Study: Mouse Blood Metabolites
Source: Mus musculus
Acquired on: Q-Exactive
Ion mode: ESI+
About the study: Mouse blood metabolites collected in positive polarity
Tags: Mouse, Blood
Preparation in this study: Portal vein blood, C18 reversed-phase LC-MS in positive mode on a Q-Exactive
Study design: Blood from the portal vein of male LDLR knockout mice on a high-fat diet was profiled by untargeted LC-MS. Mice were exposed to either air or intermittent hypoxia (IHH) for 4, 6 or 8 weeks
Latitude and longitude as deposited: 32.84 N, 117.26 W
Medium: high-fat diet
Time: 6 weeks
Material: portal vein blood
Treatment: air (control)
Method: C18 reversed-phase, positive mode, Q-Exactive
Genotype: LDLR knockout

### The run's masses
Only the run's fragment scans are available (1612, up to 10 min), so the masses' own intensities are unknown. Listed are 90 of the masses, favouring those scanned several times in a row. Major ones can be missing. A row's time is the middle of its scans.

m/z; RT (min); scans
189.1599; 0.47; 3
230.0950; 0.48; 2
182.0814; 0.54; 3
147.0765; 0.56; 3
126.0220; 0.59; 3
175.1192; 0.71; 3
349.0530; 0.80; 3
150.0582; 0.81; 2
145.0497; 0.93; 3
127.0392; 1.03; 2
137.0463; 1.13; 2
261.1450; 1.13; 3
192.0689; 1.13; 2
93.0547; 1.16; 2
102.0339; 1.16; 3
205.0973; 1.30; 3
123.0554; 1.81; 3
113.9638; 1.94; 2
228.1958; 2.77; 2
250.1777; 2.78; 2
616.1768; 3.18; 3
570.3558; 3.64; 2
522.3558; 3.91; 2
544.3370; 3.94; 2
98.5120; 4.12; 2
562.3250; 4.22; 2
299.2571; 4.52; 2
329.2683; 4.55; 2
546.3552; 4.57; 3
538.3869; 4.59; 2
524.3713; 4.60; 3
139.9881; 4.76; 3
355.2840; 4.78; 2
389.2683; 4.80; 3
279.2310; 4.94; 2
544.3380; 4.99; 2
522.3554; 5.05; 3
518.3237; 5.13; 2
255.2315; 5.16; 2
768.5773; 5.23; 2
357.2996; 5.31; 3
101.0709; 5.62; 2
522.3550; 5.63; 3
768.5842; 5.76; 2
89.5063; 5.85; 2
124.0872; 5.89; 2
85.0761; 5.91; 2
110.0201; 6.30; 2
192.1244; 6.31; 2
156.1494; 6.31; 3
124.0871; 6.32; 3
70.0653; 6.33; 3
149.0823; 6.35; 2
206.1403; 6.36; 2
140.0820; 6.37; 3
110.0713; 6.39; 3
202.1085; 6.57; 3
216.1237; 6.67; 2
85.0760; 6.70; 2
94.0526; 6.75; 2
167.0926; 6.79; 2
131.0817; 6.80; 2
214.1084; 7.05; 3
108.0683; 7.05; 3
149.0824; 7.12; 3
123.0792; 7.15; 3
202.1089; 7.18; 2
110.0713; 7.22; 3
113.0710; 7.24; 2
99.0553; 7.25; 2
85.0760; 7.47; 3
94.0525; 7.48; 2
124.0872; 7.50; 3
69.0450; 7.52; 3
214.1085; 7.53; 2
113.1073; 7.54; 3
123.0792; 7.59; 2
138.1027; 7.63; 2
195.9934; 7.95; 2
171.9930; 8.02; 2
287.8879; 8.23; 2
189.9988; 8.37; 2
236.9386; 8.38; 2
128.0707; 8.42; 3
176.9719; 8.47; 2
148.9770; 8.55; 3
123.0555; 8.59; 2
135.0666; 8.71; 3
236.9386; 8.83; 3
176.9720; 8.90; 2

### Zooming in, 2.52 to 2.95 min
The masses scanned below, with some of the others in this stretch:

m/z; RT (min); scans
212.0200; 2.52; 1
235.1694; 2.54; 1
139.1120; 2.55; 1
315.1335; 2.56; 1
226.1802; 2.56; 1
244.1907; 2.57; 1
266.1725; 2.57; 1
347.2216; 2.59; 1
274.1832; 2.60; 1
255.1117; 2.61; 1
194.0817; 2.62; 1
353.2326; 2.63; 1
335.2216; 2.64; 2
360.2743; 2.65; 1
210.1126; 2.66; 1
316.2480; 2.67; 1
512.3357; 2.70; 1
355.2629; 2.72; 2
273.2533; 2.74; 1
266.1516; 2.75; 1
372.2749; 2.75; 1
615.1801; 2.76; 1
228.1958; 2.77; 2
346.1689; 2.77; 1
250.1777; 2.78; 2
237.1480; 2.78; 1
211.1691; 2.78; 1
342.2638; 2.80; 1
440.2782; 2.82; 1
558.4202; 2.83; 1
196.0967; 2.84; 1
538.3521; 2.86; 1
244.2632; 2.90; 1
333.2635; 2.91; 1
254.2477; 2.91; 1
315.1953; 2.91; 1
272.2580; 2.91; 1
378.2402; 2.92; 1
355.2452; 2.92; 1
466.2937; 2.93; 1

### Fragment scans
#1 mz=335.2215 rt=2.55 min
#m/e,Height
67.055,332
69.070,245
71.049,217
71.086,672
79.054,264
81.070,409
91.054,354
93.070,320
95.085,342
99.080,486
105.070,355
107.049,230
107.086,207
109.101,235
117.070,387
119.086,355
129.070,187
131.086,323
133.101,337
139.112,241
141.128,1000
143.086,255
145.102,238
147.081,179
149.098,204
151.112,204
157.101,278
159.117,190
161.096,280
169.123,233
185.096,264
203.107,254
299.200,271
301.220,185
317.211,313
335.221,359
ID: Ion formula C20H31O4+; adduct and structure open.
Peaks:
- 67.055: C5H7+
- 69.070: C5H9+
- 71.049: C4H7O+
- 71.086: C5H11+
- 79.054: C6H7+
- 81.070: C6H9+
- 91.054: C7H7+
- 93.070: C7H9+
- 95.085: C7H11+
- 99.080: C6H11O+
- 105.070: C8H9+
- 107.049: C7H7O+
- 107.086: C8H11+
- 109.101: C8H13+
- 117.070: C9H9+
- 119.086: C9H11+
- 129.070: C10H9+
- 131.086: C10H11+
- 133.101: C10H13+
- 139.112: C9H15O+
- 141.128: C9H17O+
- 143.086: C11H11+
- 145.102: C11H13+
- 147.081: C10H11O+
- 151.112: C10H15O+
- 157.101: C12H13+
- 159.117: C12H15+
- 161.096: C11H13O+
- 169.123: C10H17O2+
- 203.107: C13H15O2+
- 299.200: C20H27O2+
- 317.211: C20H29O3+
- 335.221: precursor

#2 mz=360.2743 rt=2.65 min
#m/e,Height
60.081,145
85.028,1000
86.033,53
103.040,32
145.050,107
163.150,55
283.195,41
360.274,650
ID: Lipid: CAR 12:0;O (C19H37NO5, [M+H]+).
Peaks:
- 60.081: C3H10N+
- 85.028: C4H5O2+
- 145.050: C6H9O4+
- 360.274: precursor

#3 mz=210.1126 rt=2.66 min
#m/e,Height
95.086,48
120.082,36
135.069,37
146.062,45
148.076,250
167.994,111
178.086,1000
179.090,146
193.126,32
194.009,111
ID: Likely formula C11H15NO3 ([M+H]+, ion C11H16NO3+).
Peaks:
- 95.086: C7H11+
- 148.076: C9H10NO+
- 178.086: C10H12NO2+

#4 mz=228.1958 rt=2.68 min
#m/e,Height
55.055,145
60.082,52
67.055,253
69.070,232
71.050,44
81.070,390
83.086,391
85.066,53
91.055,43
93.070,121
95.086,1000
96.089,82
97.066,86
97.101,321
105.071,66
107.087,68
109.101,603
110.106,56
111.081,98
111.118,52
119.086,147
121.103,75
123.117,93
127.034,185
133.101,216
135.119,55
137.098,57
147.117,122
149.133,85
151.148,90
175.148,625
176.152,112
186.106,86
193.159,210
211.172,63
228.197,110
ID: Ion formula C13H26NO2+; adduct and structure open.
Peaks:
- 55.055: C4H7+
- 60.082: C3H10N+
- 67.055: C5H7+
- 69.070: C5H9+
- 71.050: C4H7O+
- 81.070: C6H9+
- 83.086: C6H11+
- 85.066: C5H9O+
- 91.055: C7H7+
- 93.070: C7H9+
- 95.086: C7H11+
- 97.101: C7H13+
- 105.071: C8H9+
- 109.101: C8H13+
- 111.081: C7H11O+
- 119.086: C9H11+
- 123.117: C9H15+
- 133.101: C10H13+
- 147.117: C11H15+
- 149.133: C11H17+
- 151.148: C11H19+
- 175.148: C13H19+
- 193.159: C13H21O+
- 228.197: precursor

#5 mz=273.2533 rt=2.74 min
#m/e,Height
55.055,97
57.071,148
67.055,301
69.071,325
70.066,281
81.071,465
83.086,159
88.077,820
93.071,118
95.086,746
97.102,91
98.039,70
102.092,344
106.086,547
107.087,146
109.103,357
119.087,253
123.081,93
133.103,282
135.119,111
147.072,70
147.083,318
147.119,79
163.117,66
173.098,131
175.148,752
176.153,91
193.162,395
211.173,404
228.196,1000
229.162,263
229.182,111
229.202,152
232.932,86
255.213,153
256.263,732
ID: Losses from the precursor: C2H7N to 228.196. Low-mass fragments fit 106.086 C4H12NO2+, 102.092 C5H12NO+, 97.102 C7H13+, 95.086 C7H11+, 88.077 C4H10NO+, 83.086 C6H11+, 70.066 C4H8N+, 69.071 C5H9+, 67.055 C5H7+, 57.071 C4H9+, 55.055 C4H7+. Ranked ion formulas (unconfirmed): C15H33N2O2+, score 0.25.

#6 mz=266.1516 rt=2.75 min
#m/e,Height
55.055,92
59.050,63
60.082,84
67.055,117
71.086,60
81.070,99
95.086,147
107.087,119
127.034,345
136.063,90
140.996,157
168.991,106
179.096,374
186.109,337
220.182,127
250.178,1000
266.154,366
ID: Low-mass fragments fit 95.086 C7H11+, 81.070 C6H9+, 71.086 C5H11+, 67.055 C5H7+, 60.082 C3H10N+, 59.050 C3H7O+, 55.055 C4H7+.

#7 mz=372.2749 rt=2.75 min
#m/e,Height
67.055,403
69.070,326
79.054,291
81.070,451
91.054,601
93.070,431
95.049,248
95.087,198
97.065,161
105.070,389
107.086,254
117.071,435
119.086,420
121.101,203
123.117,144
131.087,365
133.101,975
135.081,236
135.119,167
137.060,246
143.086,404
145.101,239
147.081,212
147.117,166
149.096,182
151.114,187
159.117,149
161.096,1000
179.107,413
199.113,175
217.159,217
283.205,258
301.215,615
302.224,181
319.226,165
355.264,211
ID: Likely formula C20H34O5 ([M+NH4]+, ion C20H38NO5+).
Peaks:
- 67.055: C5H7+
- 69.070: C5H9+
- 79.054: C6H7+
- 81.070: C6H9+
- 91.054: C7H7+
- 93.070: C7H9+
- 95.049: C6H7O+
- 95.087: C7H11+
- 97.065: C6H9O+
- 105.070: C8H9+
- 107.086: C8H11+
- 119.086: C9H11+
- 121.101: C9H13+
- 123.117: C9H15+
- 133.101: C10H13+
- 135.081: C9H11O+
- 137.060: C8H9O2+
- 143.086: C11H11+
- 145.101: C11H13+
- 147.081: C10H11O+
- 147.117: C11H15+
- 149.096: C10H13O+
- 159.117: C12H15+
- 161.096: C11H13O+
- 179.107: C11H15O2+
- 199.113: C14H15O+
- 283.205: C20H27O+
- 301.215: C20H29O2+
- 302.224: C20H30O2+•
- 319.226: C20H31O3+

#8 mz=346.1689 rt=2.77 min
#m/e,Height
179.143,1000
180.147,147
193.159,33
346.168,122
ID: Ion formula C16H28NO5S+; adduct and structure open.
Peaks:
- 179.143: C12H19O+
- 346.168: precursor

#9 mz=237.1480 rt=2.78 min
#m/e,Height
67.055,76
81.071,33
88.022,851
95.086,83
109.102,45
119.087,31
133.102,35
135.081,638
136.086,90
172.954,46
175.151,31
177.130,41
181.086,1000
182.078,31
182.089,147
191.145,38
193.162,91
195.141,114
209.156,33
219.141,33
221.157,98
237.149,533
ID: Ion formula C14H21O3+; adduct and structure open.
Peaks:
- 67.055: C5H7+
- 95.086: C7H11+
- 109.102: C8H13+
- 135.081: C9H11O+
- 181.086: C10H13O3+
- 237.149: precursor

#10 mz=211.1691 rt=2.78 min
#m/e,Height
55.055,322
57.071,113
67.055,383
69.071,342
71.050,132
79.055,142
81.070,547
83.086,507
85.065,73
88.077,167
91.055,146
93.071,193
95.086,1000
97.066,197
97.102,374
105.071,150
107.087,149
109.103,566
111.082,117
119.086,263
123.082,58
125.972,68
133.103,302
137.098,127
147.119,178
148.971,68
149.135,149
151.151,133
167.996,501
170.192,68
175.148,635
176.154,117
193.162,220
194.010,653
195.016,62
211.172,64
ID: Ion formula C13H23O2+; adduct and structure open. This ion alone may not settle the call.
Peaks:
- 55.055: C4H7+
- 57.071: C4H9+
- 67.055: C5H7+
- 69.071: C5H9+
- 71.050: C4H7O+
- 79.055: C6H7+
- 81.070: C6H9+
- 83.086: C6H11+
- 85.065: C5H9O+
- 91.055: C7H7+
- 93.071: C7H9+
- 95.086: C7H11+
- 97.066: C6H9O+
- 97.102: C7H13+
- 175.148: C13H19+

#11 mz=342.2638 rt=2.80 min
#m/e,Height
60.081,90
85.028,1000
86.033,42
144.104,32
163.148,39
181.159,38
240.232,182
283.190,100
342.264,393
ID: Fragments are those of a acylcarnitine. Mass fits CAR 12:1, C19H35NO4, as [M+H]+.
Peaks:
- 60.081: C3H10N+
- 85.028: C4H5O2+
- 240.232: C15H30NO+
- 283.190: C16H27O4+
- 342.264: precursor

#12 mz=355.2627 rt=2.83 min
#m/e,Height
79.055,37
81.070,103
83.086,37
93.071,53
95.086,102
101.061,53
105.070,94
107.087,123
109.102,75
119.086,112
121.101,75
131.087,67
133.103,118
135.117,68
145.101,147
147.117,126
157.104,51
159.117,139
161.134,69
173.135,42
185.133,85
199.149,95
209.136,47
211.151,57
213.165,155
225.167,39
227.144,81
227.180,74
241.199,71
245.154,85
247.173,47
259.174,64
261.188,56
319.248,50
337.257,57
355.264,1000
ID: Ion formula C24H35O2+; adduct and structure open.
Peaks:
- 79.055: C6H7+
- 81.070: C6H9+
- 83.086: C6H11+
- 93.071: C7H9+
- 95.086: C7H11+
- 105.070: C8H9+
- 109.102: C8H13+
- 119.086: C9H11+
- 121.101: C9H13+
- 135.117: C10H15+
- 145.101: C11H13+
- 147.117: C11H15+
- 159.117: C12H15+
- 185.133: C14H17+
- 199.149: C15H19+
- 213.165: C16H21+
- 227.144: C16H19O+
- 227.180: C17H23+
- 245.154: C16H21O2+
- 355.264: precursor

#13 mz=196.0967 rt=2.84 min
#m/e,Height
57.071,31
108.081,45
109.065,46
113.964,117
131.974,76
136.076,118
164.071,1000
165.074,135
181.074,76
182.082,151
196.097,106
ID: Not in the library, but it fragments like methyl 4,6-dihydroxy-2,3-dimethylbenzoate (COC(=O)c1c(O)cc(O)c(C)c1C) offset by -0.9840 = +HN -O. 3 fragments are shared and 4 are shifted. That gives C10H13NO3 ([M+H]+). The link is tentative.
Peaks:
- 108.081: C7H10N+
- 109.065: C7H9O+
- 136.076: C8H10NO+
- 164.071: C9H10NO2+
- 196.097: precursor

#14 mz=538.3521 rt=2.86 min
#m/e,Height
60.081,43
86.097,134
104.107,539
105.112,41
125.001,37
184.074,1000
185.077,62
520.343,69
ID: [M+H]+ of LPC 18:1;O, C26H52NO8P.
Peaks:
- 60.081: C3H10N+
- 86.097: C5H12N+
- 104.107: C5H14NO+
- 184.074: C5H15NO4P+
- 520.343: C26H51NO7P+

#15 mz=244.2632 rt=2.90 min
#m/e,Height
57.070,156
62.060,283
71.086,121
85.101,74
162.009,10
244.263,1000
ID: Likely formula C15H33NO ([M+H]+, ion C15H34NO+).
Candidates for C15H33NO [M+H]+, with the chance of each:
- 16% 2-(tridecan-2-ylamino)ethanol, CCCCCCCCCCCC(C)NCCO
- 84% not listed
Peaks:
- 57.070: C4H9+
- 62.060: C2H8NO+
- 71.086: C5H11+
- 85.101: C6H13+
- 244.263: precursor

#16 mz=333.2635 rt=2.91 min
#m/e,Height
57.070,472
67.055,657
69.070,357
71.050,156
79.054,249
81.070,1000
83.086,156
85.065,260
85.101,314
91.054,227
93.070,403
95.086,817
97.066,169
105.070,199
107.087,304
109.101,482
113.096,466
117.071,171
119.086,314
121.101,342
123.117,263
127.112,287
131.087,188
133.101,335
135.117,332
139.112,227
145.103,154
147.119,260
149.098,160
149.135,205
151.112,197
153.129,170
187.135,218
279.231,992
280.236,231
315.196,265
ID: Likely formula C18H36O5 ([M+H]+, ion C18H37O5+). Class: Fatty Acyls.
Candidates for C18H36O5 [M+H]+, with the chance of each:
- 5% CCCCCC(O)C(O)CC(O)CCCCCCCCC(=O)O (in silico)
- 4% 9,10,13-trihydroxystearic acid, CCCCCC(O)CCC(O)C(O)CCCCCCCC(=O)O
- 3% 9,12,13-trihydroxyoctadecanoic acid, CCCCCC(O)C(O)CCC(O)CCCCCCCC(=O)O (in silico)
- 88% not listed
Peaks:
- 57.070: C4H9+
- 67.055: C5H7+
- 69.070: C5H9+
- 71.050: C4H7O+
- 79.054: C6H7+
- 81.070: C6H9+
- 83.086: C6H11+
- 85.065: C5H9O+
- 85.101: C6H13+
- 91.054: C7H7+
- 93.070: C7H9+
- 95.086: C7H11+
- 105.070: C8H9+
- 109.101: C8H13+
- 113.096: C7H13O+
- 119.086: C9H11+
- 121.101: C9H13+
- 123.117: C9H15+
- 127.112: C8H15O+
- 133.101: C10H13+
- 135.117: C10H15+
- 139.112: C9H15O+
- 151.112: C10H15O+
- 279.231: C18H31O2+

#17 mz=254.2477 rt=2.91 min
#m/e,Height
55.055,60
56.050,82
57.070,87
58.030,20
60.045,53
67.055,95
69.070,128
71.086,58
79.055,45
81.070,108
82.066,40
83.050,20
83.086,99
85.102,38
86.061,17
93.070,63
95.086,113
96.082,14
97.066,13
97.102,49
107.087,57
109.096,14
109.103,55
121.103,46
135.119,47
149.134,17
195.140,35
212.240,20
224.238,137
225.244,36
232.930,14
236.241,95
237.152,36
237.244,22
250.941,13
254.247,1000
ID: Ion formula C16H32NO+; adduct and structure open.
Peaks:
- 55.055: C4H7+
- 56.050: C3H6N+
- 57.070: C4H9+
- 58.030: C2H4NO+
- 60.045: C2H6NO+
- 67.055: C5H7+
- 69.070: C5H9+
- 71.086: C5H11+
- 79.055: C6H7+
- 81.070: C6H9+
- 82.066: C5H8N+
- 83.050: C5H7O+
- 83.086: C6H11+
- 85.102: C6H13+
- 86.061: C4H8NO+
- 93.070: C7H9+
- 95.086: C7H11+
- 96.082: C6H10N+
- 97.102: C7H13+
- 224.238: C15H30N+
- 254.247: precursor

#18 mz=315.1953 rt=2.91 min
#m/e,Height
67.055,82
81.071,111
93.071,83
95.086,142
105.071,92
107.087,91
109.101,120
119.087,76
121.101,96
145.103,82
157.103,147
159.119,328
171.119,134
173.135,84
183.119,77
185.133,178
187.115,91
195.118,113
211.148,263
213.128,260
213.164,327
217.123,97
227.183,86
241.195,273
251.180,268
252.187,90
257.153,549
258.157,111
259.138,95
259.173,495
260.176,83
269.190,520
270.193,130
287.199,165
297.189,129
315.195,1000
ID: Ion formula C20H27O3+; adduct and structure open.
Peaks:
- 67.055: C5H7+
- 81.071: C6H9+
- 93.071: C7H9+
- 95.086: C7H11+
- 109.101: C8H13+
- 121.101: C9H13+
- 185.133: C14H17+
- 195.118: C15H15+
- 211.148: C16H19+
- 213.128: C15H17O+
- 213.164: C16H21+
- 217.123: C14H17O2+
- 241.195: C18H25+
- 251.180: C19H23+
- 252.187: C19H24+•
- 257.153: C17H21O2+
- 269.190: C19H25O+
- 287.199: C19H27O2+
- 315.195: precursor

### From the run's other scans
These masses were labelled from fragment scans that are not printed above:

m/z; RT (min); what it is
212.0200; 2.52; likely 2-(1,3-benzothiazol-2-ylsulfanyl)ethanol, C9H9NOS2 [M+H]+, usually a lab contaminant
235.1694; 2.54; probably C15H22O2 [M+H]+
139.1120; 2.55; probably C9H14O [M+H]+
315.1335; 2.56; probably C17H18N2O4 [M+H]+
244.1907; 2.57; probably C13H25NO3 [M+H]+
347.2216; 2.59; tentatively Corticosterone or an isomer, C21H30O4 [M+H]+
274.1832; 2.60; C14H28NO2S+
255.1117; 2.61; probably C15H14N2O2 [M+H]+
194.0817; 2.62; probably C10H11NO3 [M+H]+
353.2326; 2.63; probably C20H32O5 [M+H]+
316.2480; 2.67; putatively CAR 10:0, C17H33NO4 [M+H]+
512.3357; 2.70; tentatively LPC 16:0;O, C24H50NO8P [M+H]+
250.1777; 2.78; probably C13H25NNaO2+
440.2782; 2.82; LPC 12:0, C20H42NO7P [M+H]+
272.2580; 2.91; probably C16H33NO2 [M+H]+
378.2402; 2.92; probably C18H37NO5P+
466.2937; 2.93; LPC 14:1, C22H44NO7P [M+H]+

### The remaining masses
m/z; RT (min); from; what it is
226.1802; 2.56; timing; probably [M+H-H2O]+ of the molecule that gives 244.1907 (C13H25NO3)
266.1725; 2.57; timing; probably [M+Na]+ of the molecule that gives 244.1907 (C13H25NO3)
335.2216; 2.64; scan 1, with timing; probably [M+H-H2O]+ of the molecule that gives 353.2326 (C20H32O5)
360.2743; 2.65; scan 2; CAR 12:0;O, C19H37NO5 [M+H]+
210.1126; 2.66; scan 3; probably C11H15NO3 [M+H]+
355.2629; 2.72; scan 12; C24H35O2+
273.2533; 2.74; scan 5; not assigned
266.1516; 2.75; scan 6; not assigned
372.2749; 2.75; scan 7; probably C20H34O5 [M+NH4]+
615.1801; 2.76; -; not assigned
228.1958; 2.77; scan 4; C13H26NO2+
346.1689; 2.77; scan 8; C16H28NO5S+
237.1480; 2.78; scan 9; C14H21O3+
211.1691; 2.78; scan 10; probably C13H23O2+
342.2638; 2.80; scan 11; CAR 12:1, C19H35NO4 [M+H]+
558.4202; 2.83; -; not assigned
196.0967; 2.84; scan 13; probably C10H13NO3 [M+H]+
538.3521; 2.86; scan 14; LPC 18:1;O, C26H52NO8P [M+H]+
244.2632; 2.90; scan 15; probably C15H33NO [M+H]+
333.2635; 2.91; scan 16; probably C18H36O5 [M+H]+
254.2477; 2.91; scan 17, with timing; probably [M+H-H2O]+ of the molecule that gives 272.2580 (C16H33NO2)
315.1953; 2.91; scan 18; C20H27O3+
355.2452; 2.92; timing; probably [M+Na]+ of the molecule that gives 333.2635 (C18H36O5)

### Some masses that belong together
- At 2.57 min, 3 masses probably come from one molecule, C13H25NO3: 244.1907 [M+H]+, 266.1725 [M+Na]+ and 226.1802 [M+H-H2O]+.
- At 2.63 min, 2 masses probably come from one molecule, C20H32O5: 353.2326 [M+H]+ and 335.2216 [M+H-H2O]+.
- At 2.91 min, 2 masses probably come from one molecule, C18H36O5: 333.2635 [M+H]+ and 355.2452 [M+Na]+.
- At 2.91 min, 2 masses probably come from one molecule, C16H33NO2: 272.2580 [M+H]+ and 254.2477 [M+H-H2O]+.